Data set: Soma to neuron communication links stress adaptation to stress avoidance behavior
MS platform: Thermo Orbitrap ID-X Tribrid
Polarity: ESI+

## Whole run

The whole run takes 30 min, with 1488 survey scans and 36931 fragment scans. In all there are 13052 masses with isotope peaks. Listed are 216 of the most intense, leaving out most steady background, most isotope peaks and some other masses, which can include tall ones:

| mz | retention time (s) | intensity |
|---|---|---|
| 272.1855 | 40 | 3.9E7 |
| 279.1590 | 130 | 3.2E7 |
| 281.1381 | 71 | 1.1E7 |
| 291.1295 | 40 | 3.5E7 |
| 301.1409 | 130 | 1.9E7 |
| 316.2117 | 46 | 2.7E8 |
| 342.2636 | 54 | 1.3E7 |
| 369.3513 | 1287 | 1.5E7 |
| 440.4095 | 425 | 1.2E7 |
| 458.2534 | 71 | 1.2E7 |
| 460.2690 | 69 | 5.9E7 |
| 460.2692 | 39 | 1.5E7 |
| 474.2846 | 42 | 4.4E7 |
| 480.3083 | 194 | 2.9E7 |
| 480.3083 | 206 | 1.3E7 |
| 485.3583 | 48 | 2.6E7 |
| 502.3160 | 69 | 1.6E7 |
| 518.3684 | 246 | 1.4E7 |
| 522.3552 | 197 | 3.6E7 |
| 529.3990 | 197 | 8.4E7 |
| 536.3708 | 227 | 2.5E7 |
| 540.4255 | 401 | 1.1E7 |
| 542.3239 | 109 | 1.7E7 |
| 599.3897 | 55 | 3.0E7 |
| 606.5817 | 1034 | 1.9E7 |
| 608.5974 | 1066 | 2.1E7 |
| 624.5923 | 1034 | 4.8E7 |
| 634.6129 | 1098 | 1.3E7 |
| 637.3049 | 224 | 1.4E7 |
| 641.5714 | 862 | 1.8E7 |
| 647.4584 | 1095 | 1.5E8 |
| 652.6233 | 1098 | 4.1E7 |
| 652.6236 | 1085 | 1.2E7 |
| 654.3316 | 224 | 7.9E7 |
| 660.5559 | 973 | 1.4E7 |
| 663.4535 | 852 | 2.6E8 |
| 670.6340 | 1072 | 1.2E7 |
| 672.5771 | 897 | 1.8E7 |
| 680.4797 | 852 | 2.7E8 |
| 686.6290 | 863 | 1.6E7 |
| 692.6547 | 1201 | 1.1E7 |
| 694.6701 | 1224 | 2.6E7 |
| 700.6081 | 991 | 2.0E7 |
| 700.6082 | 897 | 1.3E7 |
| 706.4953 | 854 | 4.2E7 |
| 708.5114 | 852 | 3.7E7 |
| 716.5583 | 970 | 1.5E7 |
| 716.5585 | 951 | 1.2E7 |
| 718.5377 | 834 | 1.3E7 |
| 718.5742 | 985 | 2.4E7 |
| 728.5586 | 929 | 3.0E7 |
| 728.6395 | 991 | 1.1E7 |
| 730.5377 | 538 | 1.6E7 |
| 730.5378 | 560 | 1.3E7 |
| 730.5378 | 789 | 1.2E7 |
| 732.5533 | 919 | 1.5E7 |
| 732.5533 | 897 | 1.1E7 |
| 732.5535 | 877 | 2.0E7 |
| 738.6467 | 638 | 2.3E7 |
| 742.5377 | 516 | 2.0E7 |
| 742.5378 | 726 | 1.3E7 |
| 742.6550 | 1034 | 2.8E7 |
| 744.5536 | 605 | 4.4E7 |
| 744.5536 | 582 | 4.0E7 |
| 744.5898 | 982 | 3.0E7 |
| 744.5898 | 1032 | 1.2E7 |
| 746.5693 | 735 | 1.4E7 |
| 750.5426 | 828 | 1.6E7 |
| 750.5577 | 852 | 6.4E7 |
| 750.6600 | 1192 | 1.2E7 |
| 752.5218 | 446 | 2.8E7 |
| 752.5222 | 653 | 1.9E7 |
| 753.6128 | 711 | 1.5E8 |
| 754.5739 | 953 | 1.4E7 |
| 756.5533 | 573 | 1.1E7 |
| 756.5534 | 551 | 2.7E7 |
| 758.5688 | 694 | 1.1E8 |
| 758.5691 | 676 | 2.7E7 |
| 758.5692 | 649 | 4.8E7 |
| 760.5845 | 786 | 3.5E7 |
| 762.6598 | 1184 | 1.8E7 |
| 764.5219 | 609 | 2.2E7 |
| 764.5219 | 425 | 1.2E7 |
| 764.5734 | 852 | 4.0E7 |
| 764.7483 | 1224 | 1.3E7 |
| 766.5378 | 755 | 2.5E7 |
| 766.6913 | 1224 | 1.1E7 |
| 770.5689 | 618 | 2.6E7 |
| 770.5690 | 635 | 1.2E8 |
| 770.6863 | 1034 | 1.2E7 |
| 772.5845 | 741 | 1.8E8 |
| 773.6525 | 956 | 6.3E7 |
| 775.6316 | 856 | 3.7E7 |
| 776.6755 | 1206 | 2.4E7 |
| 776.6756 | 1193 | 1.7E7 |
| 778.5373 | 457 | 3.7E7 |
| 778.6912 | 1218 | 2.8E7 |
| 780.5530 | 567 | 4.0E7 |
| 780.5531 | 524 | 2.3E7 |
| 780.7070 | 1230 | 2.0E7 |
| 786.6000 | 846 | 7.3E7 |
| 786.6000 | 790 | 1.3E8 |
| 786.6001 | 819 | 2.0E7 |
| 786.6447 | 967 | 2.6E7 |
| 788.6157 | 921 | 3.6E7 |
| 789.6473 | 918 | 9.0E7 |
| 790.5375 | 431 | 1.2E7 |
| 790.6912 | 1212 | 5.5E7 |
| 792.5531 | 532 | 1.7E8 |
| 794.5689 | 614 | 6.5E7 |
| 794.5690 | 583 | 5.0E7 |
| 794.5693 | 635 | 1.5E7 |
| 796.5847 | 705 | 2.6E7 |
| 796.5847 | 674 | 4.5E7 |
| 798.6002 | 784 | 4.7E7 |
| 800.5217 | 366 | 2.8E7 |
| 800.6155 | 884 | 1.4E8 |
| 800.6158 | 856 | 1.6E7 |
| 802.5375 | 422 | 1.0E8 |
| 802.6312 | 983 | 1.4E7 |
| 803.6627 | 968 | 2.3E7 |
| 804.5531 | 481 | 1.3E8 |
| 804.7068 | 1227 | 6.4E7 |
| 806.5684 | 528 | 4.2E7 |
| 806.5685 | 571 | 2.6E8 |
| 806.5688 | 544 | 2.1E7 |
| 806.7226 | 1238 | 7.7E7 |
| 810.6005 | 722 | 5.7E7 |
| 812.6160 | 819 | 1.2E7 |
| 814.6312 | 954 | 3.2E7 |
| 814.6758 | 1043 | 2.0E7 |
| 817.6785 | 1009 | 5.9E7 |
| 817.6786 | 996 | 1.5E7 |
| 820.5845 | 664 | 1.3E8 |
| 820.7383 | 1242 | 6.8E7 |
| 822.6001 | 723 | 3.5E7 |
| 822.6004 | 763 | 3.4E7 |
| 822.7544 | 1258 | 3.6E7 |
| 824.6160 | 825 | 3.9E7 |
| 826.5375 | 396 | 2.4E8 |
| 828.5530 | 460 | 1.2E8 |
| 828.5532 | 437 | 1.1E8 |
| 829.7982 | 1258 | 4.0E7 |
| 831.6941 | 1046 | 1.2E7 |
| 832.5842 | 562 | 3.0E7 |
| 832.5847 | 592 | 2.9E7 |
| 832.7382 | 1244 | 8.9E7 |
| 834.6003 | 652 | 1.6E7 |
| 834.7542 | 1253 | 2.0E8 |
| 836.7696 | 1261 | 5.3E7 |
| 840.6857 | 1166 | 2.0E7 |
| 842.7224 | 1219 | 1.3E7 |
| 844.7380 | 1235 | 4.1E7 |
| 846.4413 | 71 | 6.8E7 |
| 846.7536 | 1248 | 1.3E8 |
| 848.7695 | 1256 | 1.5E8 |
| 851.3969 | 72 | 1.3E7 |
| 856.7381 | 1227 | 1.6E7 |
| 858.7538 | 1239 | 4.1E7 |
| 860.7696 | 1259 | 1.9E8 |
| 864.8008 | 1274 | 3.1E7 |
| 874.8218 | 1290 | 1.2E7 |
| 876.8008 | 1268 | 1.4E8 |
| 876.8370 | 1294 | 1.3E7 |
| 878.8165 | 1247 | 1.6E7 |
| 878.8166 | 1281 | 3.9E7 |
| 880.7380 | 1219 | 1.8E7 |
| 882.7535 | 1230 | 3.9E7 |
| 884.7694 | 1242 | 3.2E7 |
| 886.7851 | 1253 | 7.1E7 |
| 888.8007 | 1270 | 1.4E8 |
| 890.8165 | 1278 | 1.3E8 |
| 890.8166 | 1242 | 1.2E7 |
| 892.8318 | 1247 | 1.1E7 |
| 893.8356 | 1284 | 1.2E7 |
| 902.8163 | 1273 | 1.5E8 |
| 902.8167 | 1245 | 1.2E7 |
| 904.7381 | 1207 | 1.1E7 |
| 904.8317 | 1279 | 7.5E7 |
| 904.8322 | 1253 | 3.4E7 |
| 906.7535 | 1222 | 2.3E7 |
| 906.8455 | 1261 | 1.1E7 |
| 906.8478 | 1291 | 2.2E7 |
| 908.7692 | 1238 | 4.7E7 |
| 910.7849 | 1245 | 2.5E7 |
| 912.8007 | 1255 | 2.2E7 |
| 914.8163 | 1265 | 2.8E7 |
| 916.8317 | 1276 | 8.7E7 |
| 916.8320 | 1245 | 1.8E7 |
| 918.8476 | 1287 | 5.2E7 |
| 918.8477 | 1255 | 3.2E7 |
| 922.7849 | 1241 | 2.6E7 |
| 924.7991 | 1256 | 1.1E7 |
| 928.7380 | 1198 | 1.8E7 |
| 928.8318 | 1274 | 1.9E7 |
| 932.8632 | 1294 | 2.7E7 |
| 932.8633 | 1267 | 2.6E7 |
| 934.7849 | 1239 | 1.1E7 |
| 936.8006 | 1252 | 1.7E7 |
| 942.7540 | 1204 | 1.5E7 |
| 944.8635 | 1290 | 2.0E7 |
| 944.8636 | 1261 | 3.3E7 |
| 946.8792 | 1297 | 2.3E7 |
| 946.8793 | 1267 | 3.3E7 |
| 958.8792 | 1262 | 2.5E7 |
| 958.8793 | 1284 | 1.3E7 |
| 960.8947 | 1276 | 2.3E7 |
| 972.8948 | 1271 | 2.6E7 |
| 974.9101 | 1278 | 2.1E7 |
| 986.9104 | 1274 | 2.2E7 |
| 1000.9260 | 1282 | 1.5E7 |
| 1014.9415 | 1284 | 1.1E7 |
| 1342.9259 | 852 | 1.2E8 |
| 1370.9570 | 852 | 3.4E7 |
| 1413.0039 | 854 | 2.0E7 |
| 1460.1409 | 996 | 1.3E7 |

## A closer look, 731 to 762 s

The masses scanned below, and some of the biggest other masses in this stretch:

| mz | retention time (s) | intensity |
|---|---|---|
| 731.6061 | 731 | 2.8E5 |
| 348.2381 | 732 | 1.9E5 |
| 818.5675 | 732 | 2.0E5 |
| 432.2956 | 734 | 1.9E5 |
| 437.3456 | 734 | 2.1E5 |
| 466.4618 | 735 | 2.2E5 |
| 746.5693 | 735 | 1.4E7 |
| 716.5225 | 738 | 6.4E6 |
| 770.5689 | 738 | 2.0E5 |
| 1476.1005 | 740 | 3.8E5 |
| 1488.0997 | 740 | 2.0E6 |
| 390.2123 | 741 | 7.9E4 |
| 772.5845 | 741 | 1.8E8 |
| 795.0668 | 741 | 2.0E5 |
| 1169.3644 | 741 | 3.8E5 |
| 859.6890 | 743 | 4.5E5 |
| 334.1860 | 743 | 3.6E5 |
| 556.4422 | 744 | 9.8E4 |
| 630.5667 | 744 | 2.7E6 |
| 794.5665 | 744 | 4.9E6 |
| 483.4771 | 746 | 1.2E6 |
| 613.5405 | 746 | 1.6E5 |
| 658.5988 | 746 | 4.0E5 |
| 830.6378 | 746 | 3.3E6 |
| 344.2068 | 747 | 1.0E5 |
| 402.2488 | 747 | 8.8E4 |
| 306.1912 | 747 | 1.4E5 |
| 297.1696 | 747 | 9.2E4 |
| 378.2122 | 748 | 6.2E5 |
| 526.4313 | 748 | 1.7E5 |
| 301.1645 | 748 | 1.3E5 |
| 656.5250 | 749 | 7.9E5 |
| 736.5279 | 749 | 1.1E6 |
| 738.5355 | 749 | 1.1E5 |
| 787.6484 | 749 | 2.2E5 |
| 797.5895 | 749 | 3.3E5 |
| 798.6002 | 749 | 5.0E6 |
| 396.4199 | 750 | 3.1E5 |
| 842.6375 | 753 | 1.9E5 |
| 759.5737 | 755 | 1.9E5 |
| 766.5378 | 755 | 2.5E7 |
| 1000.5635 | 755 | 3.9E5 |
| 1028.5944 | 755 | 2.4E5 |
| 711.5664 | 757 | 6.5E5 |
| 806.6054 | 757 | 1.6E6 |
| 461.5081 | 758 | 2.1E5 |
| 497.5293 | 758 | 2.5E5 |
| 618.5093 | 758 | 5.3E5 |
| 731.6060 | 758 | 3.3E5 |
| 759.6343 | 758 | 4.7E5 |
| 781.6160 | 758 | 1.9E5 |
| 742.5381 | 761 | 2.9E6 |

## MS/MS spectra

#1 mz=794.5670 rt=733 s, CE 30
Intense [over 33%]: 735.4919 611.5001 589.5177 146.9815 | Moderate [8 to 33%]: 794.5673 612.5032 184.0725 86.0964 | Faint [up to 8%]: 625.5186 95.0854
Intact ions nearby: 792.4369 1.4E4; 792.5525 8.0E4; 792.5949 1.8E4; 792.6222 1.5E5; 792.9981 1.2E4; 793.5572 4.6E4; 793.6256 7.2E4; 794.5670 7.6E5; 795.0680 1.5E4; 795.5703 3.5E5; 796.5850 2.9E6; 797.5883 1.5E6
Tentative composition C43H82NNaO8P+. (p = 0.67). Class: Glycerophospholipids.
Peak assignments:
794.5673 C43H82NNaO8P+ precursor
735.4919 C40H73NaO8P+ (C3H9N lost)
625.5186 C41H69O4+
589.5177 C38H69O4+
146.9815 C2H5NaO4P+
95.0854 C7H11+
86.0964 C5H12N+

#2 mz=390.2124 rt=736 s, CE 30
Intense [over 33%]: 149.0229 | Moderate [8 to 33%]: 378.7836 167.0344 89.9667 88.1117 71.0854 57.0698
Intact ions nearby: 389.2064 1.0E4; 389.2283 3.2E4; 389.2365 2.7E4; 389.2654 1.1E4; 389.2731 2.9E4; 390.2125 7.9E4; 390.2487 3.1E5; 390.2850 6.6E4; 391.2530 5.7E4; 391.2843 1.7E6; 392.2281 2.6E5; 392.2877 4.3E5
By mass alone: 88.1117 C5H14N+, 71.0854 C5H11+, 57.0698 C4H9+. No confident formula. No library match. The spectrum may be mixed.

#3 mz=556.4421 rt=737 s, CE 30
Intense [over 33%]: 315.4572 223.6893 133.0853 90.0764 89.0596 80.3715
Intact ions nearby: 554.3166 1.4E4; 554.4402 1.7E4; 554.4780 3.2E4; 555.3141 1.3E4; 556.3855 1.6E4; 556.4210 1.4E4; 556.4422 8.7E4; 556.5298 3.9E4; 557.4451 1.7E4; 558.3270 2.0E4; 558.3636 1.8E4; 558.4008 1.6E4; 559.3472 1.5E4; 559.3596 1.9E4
Tentative composition C28H62NO9+. (p = 0.65).
Peak assignments:
133.0853 C6H13O3+
89.0596 C4H9O2+
Candidates for C28H58O9 [M+NH4]+, with the chance of each:
Octaethylene glycol monododecyl ether, CCCCCCCCCCCCOCCOCCOCCOCCOCCOCCOCCOCCO: 0.41
not listed: 0.59

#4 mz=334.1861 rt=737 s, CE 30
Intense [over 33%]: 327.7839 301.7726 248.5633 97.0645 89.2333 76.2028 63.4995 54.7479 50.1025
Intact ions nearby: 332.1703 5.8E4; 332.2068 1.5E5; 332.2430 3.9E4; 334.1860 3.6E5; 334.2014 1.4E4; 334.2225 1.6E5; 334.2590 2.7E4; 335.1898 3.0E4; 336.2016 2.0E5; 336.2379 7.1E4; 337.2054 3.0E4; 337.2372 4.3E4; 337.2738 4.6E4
Tentative composition C15H28NO7+. A better scan would help confirm this. Much of the strong signal is not assigned to this ion.

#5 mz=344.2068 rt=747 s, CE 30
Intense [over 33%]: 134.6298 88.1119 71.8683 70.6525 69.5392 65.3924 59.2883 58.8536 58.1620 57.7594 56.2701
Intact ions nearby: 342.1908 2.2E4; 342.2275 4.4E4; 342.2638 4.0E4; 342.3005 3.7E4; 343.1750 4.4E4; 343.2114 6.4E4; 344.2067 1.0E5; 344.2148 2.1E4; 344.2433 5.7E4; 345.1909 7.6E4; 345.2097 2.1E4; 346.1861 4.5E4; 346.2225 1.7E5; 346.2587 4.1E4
Tentative composition C17H30NO6+. Another ion of the same compound would help confirm this. Much of the strong signal is not assigned to this ion.

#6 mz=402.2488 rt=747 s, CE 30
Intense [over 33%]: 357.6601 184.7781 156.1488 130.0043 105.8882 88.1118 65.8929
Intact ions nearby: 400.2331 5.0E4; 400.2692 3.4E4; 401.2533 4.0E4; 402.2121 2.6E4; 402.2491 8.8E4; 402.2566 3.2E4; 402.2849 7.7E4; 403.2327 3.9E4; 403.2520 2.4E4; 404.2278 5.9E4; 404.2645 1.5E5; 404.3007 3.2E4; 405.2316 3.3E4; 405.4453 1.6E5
Tentative composition C20H36NO7+. Another ion of the same compound would help confirm this. Much of the strong signal is not assigned to this ion. The spectrum may be mixed.

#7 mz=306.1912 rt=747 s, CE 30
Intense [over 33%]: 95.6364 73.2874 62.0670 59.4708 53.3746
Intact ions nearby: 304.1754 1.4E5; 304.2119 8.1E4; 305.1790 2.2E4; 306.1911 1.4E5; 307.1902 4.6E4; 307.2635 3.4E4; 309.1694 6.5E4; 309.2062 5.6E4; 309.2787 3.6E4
The ion is C14H28NO6+. Another ion of the same compound would help confirm this. Much of the strong signal is not assigned to this ion.

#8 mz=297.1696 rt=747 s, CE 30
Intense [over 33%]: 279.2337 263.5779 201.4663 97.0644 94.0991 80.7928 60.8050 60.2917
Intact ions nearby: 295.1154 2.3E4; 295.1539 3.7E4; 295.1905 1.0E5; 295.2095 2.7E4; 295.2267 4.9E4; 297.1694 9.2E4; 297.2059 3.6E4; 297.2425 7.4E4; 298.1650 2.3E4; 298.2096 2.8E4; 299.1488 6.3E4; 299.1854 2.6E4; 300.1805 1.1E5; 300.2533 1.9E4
Tentative composition C16H25O5+. Another ion of the same compound would help confirm this. Much of the strong signal is not assigned to this ion. The spectrum may be mixed.

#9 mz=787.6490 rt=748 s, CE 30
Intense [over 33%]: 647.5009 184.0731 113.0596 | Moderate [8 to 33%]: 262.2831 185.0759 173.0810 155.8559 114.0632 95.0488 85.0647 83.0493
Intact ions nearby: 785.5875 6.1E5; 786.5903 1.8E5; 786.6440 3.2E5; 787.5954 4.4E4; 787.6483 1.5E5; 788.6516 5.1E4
By mass alone: 173.0810 C8H13O4+, 113.0596 C6H9O2+, 95.0488 C6H7O+, 85.0647 C5H9O+, 83.0493 C5H7O+. No confident formula. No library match.

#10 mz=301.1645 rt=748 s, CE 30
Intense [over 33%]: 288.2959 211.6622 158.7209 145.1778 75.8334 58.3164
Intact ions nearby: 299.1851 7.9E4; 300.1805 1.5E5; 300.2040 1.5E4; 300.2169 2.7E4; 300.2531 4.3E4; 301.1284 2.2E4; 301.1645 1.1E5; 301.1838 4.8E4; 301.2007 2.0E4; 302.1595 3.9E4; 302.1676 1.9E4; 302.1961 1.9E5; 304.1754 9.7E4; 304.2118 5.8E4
Tentative composition C15H25O6+. Another ion of the same compound would help confirm this. Much of the strong signal is not assigned to this ion.

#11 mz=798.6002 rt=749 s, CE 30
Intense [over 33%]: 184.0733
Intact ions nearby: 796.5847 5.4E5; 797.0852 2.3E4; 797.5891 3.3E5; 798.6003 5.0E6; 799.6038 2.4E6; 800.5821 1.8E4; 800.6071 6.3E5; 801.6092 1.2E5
Tentative composition C45H85NO8P+.
Peak assignments:
184.0733 C5H15NO4P+

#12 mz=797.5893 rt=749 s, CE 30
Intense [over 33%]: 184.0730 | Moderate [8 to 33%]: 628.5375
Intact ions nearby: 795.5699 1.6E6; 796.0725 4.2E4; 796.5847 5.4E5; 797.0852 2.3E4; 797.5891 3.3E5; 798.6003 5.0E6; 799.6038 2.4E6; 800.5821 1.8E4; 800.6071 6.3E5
Tentative composition C45H83NO8P+.

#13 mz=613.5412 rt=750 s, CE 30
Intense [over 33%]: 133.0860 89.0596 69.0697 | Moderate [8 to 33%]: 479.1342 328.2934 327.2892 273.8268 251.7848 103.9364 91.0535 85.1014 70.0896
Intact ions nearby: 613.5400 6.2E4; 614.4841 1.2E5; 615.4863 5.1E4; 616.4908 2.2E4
Tentative composition C37H73O6+. Another ion of the same compound would help confirm this. (p = 0.78).
Peak assignments:
327.2892 C20H39O3+
91.0535 C7H7+
85.1014 C6H13+
69.0697 C5H9+

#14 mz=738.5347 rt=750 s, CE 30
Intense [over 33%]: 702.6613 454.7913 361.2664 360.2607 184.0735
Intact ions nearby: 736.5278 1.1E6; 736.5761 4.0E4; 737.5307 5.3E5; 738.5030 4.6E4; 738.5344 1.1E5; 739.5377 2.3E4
Tentative composition C42H75NO7P+. The selected precursor is its M+2 isotope peak.

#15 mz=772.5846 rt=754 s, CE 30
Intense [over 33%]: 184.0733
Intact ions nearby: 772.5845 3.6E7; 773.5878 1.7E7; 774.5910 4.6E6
C43H83NO8P+; most likely C43H82NO8P as [M+H]+. No structure assigned. (p = 0.99).
Peak assignments:
184.0733 C5H15NO4P+

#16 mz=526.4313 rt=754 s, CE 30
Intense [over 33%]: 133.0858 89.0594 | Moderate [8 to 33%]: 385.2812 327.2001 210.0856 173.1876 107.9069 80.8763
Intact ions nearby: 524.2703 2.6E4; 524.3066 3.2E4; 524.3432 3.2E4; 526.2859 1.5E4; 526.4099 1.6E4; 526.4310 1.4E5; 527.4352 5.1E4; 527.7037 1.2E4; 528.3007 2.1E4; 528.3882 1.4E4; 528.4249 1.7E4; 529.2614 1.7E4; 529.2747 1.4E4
C27H60NO8+; most likely C27H56O8 as [M+NH4]+. No structure assigned. (p = 0.94). Class: Organooxygen compounds.
Peak assignments:
327.2001 C14H31O8+

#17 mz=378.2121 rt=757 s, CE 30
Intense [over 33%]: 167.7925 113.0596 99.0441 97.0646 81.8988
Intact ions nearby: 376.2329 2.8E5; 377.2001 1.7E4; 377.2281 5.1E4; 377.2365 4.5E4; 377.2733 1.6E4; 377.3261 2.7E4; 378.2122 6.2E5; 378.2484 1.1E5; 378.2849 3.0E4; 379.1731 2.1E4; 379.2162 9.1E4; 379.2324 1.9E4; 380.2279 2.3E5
Tentative composition C17H32NO8+. (p = 0.59).
Peak assignments:
113.0596 C6H9O2+
99.0441 C5H7O2+
97.0646 C6H9O+

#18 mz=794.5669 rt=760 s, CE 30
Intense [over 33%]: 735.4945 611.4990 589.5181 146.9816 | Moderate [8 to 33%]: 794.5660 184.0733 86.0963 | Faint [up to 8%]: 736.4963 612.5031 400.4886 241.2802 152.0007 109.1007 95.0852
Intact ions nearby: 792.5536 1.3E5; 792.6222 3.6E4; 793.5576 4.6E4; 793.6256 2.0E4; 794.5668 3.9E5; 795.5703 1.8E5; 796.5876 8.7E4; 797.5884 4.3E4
Tentative composition C43H82NNaO8P+. (p = 0.67). Class: Glycerophospholipids.
Peak assignments:
794.5660 C43H82NNaO8P+ precursor
589.5181 C38H69O4+
146.9816 C2H5NaO4P+
109.1007 C8H13+
95.0852 C7H11+
86.0963 C5H12N+

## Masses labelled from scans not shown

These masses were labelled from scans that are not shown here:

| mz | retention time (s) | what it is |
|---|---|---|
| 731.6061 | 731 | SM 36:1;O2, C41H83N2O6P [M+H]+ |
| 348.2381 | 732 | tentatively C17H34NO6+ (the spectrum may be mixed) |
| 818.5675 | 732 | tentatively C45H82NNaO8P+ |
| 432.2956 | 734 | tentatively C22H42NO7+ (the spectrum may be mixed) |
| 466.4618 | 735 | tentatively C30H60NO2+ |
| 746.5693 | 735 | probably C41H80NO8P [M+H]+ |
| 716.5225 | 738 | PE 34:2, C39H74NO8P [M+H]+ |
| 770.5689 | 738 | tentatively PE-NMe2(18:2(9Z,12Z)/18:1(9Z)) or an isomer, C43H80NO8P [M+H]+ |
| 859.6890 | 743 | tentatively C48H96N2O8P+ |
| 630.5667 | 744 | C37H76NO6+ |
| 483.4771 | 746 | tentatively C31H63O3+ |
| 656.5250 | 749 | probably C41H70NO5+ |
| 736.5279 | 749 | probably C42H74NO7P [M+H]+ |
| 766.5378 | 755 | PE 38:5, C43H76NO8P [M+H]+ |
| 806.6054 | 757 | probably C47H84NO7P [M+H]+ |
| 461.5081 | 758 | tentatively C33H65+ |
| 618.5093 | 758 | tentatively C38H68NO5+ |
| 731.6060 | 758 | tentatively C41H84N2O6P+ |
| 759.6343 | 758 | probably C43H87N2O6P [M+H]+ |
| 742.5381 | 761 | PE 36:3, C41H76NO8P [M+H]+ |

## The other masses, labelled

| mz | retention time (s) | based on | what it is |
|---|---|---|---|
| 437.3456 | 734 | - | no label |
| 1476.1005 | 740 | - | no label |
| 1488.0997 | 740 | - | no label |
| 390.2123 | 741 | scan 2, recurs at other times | no label (perhaps background, or a peak's tail) |
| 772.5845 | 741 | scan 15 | probably C43H82NO8P [M+H]+ |
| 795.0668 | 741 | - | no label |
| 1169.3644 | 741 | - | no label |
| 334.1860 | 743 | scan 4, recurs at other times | tentatively C15H28NO7+ (the spectrum may be mixed) (perhaps background, or a peak's tail) |
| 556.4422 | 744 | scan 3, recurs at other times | tentatively C28H62NO9+ (perhaps background, or a peak's tail) |
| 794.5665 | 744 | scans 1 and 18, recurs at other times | tentatively C43H82NNaO8P+ (perhaps background, or a peak's tail) |
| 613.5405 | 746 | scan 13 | tentatively C37H73O6+ |
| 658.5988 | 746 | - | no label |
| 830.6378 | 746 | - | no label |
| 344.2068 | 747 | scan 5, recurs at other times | tentatively C17H30NO6+ (the spectrum may be mixed) (perhaps background, or a peak's tail) |
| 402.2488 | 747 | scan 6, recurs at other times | tentatively C20H36NO7+ (the spectrum may be mixed) (perhaps background, or a peak's tail) |
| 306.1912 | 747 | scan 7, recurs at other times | probably C14H28NO6+ (the spectrum may be mixed) (perhaps background, or a peak's tail) |
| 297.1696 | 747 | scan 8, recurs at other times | tentatively C16H25O5+ (the spectrum may be mixed) (perhaps background, or a peak's tail) |
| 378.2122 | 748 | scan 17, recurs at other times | tentatively C17H32NO8+ (perhaps background, or a peak's tail) |
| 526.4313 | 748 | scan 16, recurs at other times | probably C27H56O8 [M+NH4]+ (perhaps background, or a peak's tail) |
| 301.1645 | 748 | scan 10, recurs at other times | tentatively C15H25O6+ (the spectrum may be mixed) (perhaps background, or a peak's tail) |
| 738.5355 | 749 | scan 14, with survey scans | probably an isotope peak of 736.5279 |
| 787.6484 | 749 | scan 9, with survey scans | probably an isotope peak of 786.6440 |
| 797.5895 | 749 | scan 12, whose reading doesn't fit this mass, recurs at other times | no label (perhaps background, or a peak's tail) |
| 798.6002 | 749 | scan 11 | tentatively C45H85NO8P+ |
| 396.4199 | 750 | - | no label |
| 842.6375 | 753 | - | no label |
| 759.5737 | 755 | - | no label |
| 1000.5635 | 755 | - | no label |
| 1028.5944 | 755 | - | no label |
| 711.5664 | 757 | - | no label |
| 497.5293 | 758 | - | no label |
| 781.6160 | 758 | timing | probably [M+Na]+ of the molecule that gives 759.6343 (C43H87N2O6P) |

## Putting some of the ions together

- At 758 s, 2 masses probably come from one molecule, C43H87N2O6P: 759.6343 [M+H]+ and 781.6160 [M+Na]+.